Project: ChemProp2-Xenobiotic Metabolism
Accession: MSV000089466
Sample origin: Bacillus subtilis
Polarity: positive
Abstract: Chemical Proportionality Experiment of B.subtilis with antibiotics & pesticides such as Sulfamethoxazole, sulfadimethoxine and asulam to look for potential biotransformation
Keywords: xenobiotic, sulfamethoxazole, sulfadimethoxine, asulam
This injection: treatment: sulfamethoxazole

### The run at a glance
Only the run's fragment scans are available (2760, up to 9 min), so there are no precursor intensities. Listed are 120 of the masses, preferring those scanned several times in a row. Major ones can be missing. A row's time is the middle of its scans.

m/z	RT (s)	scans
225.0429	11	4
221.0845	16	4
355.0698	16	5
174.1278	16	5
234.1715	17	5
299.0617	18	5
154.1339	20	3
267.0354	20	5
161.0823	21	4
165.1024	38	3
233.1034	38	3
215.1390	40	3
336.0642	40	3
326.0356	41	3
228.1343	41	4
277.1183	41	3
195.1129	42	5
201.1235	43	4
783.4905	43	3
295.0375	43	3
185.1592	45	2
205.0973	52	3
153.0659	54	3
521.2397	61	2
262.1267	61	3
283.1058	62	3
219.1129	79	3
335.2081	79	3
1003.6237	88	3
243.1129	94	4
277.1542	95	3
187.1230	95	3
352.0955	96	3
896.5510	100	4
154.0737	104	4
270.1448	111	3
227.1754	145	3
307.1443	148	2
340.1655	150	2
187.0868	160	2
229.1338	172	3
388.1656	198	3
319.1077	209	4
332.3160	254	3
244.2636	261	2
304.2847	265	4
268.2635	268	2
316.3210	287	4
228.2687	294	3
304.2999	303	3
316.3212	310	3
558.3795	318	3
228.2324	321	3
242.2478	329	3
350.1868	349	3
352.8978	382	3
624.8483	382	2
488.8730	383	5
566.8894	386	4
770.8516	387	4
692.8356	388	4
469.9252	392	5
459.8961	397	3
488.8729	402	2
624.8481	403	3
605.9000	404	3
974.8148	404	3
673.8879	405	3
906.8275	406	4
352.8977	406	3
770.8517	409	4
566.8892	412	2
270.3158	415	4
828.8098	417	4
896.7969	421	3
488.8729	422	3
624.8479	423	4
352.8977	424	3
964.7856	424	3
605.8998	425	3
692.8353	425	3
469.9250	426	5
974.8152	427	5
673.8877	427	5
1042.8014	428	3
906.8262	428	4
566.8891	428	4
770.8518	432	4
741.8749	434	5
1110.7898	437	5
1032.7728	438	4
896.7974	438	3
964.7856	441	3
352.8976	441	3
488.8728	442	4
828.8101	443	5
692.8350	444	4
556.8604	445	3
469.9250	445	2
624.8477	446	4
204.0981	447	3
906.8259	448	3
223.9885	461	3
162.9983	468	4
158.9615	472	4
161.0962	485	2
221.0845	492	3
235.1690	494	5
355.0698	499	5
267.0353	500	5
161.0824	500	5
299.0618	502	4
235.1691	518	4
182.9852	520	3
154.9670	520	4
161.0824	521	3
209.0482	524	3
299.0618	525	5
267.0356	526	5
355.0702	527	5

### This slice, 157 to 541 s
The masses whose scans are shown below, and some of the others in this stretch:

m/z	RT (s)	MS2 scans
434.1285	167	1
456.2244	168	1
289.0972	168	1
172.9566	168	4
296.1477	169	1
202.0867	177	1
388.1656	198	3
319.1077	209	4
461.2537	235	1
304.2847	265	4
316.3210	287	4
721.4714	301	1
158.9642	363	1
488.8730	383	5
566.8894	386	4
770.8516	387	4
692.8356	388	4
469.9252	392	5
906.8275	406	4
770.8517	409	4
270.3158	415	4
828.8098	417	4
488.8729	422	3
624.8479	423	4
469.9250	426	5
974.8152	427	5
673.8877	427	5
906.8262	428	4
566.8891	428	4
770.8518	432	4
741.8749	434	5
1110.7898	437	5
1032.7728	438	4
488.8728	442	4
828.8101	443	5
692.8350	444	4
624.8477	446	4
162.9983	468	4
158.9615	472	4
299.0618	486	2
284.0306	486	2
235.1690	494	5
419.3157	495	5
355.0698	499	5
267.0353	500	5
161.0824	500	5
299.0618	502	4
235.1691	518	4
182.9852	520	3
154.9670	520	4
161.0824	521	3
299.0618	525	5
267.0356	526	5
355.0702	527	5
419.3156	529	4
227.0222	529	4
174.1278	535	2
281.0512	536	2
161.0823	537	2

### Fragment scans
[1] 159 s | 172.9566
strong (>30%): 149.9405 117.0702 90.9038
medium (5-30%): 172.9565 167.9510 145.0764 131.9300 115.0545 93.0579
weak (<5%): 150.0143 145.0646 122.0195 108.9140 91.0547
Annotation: Reads as inorganic or metal-containing ion.

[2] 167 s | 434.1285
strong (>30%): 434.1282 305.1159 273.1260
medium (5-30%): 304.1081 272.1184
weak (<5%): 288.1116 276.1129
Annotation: Formula: undetermined. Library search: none.

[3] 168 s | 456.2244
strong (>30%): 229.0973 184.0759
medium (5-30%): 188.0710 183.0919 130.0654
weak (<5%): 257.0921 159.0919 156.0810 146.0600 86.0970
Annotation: Fragments with one fitting formula: 130.0654 C9H8N+. Formula: undetermined. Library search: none.

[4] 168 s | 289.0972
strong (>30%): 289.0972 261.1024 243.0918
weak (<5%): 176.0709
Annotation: [M+H]+ of C18H12N2O2; best candidate, uncertain: 1-phenyl-9H-pyrido[3,4-b]indole-3-carboxylic acid, O=C(O)c1cc2c([nH]c3ccccc32)c(-c2ccccc2)n1.
Peak formulas, by exact mass:
- m/z 243.0918 C17H11N2+ (loss of CH2O2)
- m/z 261.1024 C17H13N2O+ (loss of CO)
- m/z 289.0972 C18H13N2O2+ (precursor)
Possible structures for C18H12N2O2 [M+H]+ (probability):
- 1-phenyl-9H-pyrido[3,4-b]indole-3-carboxylic acid, O=C(O)c1cc2c([nH]c3ccccc32)c(-c2ccccc2)n1 (0.51)
- something else (0.49)

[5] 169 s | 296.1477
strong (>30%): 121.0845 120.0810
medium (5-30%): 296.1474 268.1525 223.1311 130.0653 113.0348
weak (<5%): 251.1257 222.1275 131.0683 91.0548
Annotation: Best ion formula, uncertain: C18H19N2O2+. What was isolated is the M+1 isotope of that ion.

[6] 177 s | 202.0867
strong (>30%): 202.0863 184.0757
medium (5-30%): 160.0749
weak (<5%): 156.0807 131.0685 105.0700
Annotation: Level 4: C12H11NO2 | [M+H]+.
Peak formulas, by exact mass:
- m/z 156.0807 C11H10N+ (loss of CH2O2)
- m/z 184.0757 C12H10NO+ (loss of H2O)
- m/z 202.0863 C12H12NO2+ (precursor)

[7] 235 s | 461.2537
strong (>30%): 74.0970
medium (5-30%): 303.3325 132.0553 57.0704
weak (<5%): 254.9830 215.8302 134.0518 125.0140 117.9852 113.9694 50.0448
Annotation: Fragments with one fitting formula: 74.0970 C4H12N+, 57.0704 C4H9+. Formula: undetermined. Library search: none.

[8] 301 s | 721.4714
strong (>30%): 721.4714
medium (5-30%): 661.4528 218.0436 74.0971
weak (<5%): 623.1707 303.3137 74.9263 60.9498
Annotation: Best ion formula, uncertain: C35H70NaO13+. Another ion of the same compound would help confirm this.

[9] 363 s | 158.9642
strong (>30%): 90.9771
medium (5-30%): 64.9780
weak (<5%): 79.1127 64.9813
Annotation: Reads as salt cluster ion.

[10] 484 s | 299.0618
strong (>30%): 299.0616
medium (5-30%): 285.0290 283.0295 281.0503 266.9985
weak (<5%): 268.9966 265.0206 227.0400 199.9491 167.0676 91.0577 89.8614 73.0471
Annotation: Reads as metal adduct ion.

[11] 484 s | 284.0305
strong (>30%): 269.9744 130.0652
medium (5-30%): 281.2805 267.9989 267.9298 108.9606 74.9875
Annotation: Reads as inorganic or metal-containing ion. A better scan would help confirm this.

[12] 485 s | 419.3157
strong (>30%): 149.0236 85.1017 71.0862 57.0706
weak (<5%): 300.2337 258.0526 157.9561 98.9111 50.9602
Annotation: Likely formula C26H42O4 ([M+H]+, ion C26H43O4+). Likely class: Benzene and substituted derivatives.
Peak formulas, by exact mass:
- m/z 57.0706 C4H9+
- m/z 71.0862 C5H11+
- m/z 85.1017 C6H13+
- m/z 149.0236 C8H5O3+

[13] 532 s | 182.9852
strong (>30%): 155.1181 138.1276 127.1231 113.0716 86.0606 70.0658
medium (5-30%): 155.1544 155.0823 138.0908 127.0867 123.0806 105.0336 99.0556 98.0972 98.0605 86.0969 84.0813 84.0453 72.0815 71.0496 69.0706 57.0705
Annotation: Reads as inorganic or metal-containing ion. A better scan would help confirm this.

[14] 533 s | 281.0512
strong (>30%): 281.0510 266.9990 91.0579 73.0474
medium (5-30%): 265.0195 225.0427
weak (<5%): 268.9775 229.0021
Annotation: Reads as siloxane background ion.

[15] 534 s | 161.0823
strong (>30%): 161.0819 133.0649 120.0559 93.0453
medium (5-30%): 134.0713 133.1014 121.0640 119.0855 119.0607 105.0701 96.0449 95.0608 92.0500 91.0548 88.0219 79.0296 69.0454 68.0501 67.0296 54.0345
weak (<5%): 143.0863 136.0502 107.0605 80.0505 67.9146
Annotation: Composition C8H9N4+; not identified further.
Peak formulas, by exact mass:
- m/z 54.0345 C3H4N+
- m/z 67.0296 C3H3N2+ (loss of C5H6N2)
- m/z 68.0501 C4H6N+ (loss of C4H3N3)
- m/z 69.0454 C3H5N2+ (loss of C5H4N2)
- m/z 79.0296 C4H3N2+ (loss of C4H6N2)
- m/z 92.0500 C6H6N+ (loss of C2H3N3)
- m/z 93.0453 C5H5N2+ (loss of C3H4N2)
- m/z 95.0608 C5H7N2+ (loss of C3H2N2)
- m/z 107.0605 C6H7N2+ (loss of C2H2N2)
- m/z 119.0607 C7H7N2+ (loss of CH2N2)
- m/z 120.0559 C6H6N3+ (loss of C2H3N)
- m/z 121.0640 C6H7N3+•
- m/z 134.0713 C7H8N3+ (loss of HCN)
- m/z 161.0819 C8H9N4+ (precursor)

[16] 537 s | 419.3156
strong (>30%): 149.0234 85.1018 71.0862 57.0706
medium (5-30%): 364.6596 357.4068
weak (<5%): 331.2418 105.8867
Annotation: Likely formula C26H42O4 ([M+H]+, ion C26H43O4+). Likely class: Benzene and substituted derivatives.
Peak formulas, by exact mass:
- m/z 57.0706 C4H9+
- m/z 71.0862 C5H11+
- m/z 85.1018 C6H13+
- m/z 149.0234 C8H5O3+
- m/z 331.2418 C25H31+

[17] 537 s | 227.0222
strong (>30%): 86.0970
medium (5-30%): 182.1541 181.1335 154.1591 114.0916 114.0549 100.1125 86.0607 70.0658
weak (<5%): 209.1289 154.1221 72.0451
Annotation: Reads as inorganic or metal-containing ion. A better scan would help confirm this.

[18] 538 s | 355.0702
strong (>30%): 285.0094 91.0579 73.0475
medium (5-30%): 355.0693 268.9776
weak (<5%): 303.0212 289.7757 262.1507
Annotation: Reads as siloxane background ion.

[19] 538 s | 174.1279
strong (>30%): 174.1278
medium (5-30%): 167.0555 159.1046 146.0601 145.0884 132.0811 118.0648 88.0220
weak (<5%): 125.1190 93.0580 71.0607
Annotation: [M+H]+ of C12H15N; a weak lead is 2,2,4-Trimethyl-1,2-dihydroquinoline, CC1=CC(C)(C)Nc2ccccc21 or something close to it.
Peak formulas, by exact mass:
- m/z 93.0580 C6H7N+•
- m/z 118.0648 C8H8N+ (loss of C4H8)
- m/z 132.0811 C9H10N+ (loss of C3H6)
- m/z 145.0884 C10H11N+•
- m/z 159.1046 C11H13N+•
- m/z 174.1278 C12H16N+ (precursor)
Possible structures for C12H15N [M+H]+ (probability):
- 2,2,4-Trimethyl-1,2-dihydroquinoline, CC1=CC(C)(C)Nc2ccccc21 (0.41)
- something else (0.59)

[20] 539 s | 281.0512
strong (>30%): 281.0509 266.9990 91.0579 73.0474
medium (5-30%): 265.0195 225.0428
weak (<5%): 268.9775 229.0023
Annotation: Reads as siloxane background ion.

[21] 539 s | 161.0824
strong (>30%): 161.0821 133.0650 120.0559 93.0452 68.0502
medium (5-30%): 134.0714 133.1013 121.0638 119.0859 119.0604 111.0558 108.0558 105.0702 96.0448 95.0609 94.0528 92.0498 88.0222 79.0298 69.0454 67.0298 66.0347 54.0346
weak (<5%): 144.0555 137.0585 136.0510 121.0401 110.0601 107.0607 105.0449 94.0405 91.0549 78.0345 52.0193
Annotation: Composition C8H9N4+; not identified further.
Peak formulas, by exact mass:
- m/z 54.0346 C3H4N+
- m/z 66.0347 C4H4N+ (loss of C4H5N3)
- m/z 67.0298 C3H3N2+ (loss of C5H6N2)
- m/z 68.0502 C4H6N+ (loss of C4H3N3)
- m/z 69.0454 C3H5N2+ (loss of C5H4N2)
- m/z 78.0345 C5H4N+ (loss of C3H5N3)
- m/z 79.0298 C4H3N2+ (loss of C4H6N2)
- m/z 92.0498 C6H6N+ (loss of C2H3N3)
- m/z 93.0452 C5H5N2+ (loss of C3H4N2)
- m/z 95.0609 C5H7N2+ (loss of C3H2N2)
- m/z 107.0607 C6H7N2+ (loss of C2H2N2)
- m/z 108.0558 C5H6N3+ (loss of C3H3N)
- m/z 119.0604 C7H7N2+ (loss of CH2N2)
- m/z 120.0559 C6H6N3+ (loss of C2H3N)
- m/z 121.0638 C6H7N3+•
- m/z 134.0714 C7H8N3+ (loss of HCN)
- m/z 161.0821 C8H9N4+ (precursor)

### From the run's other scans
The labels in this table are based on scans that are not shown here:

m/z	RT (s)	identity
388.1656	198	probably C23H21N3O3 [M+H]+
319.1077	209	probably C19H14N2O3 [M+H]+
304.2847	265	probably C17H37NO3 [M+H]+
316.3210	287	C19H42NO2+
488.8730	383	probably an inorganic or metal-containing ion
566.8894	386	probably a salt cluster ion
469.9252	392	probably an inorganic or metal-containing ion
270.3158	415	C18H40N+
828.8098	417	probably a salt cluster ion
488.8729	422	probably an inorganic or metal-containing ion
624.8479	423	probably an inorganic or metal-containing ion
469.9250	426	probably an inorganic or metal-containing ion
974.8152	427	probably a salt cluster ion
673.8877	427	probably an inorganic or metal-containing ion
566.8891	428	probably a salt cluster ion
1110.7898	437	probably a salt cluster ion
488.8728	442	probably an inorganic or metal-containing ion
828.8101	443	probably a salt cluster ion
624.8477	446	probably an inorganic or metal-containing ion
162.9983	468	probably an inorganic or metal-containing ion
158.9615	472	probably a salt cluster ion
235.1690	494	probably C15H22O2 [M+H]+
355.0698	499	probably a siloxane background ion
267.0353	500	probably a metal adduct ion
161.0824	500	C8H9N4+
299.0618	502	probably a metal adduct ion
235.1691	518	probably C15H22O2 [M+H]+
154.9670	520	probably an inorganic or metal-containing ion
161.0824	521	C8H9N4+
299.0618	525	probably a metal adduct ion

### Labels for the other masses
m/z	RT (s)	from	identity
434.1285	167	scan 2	unlabelled
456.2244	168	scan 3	unlabelled
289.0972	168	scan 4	tentatively 1-phenyl-9H-pyrido[3,4-b]indole-3-carboxylic acid, C18H12N2O2 [M+H]+
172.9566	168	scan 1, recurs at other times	probably an inorganic or metal-containing ion (perhaps background, or a peak's tail)
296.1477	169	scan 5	perhaps an isotope peak of C18H19N2O2+
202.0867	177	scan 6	probably C12H11NO2 [M+H]+
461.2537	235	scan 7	unlabelled
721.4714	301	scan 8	tentatively C35H70NaO13+
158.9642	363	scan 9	probably a salt cluster ion
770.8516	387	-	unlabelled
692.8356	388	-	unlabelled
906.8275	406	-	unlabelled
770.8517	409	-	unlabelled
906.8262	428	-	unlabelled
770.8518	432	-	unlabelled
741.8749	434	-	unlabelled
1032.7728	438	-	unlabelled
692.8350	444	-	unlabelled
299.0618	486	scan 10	probably a metal adduct ion
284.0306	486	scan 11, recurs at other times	probably an inorganic or metal-containing ion (perhaps background, or a peak's tail)
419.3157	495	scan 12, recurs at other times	probably C26H42O4 [M+H]+ (perhaps background, or a peak's tail)
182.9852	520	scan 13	probably an inorganic or metal-containing ion
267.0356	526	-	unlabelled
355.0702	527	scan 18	probably a siloxane background ion
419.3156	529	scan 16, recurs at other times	probably C26H42O4 [M+H]+ (perhaps background, or a peak's tail)
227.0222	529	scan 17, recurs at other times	probably an inorganic or metal-containing ion (perhaps background, or a peak's tail)
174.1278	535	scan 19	tentatively 2,2,4-Trimethyl-1,2-dihydroquinoline or an isomer, C12H15N [M+H]+, usually a lab contaminant
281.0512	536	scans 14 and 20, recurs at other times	probably a siloxane background ion (perhaps background, or a peak's tail)
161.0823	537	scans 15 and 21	C8H9N4+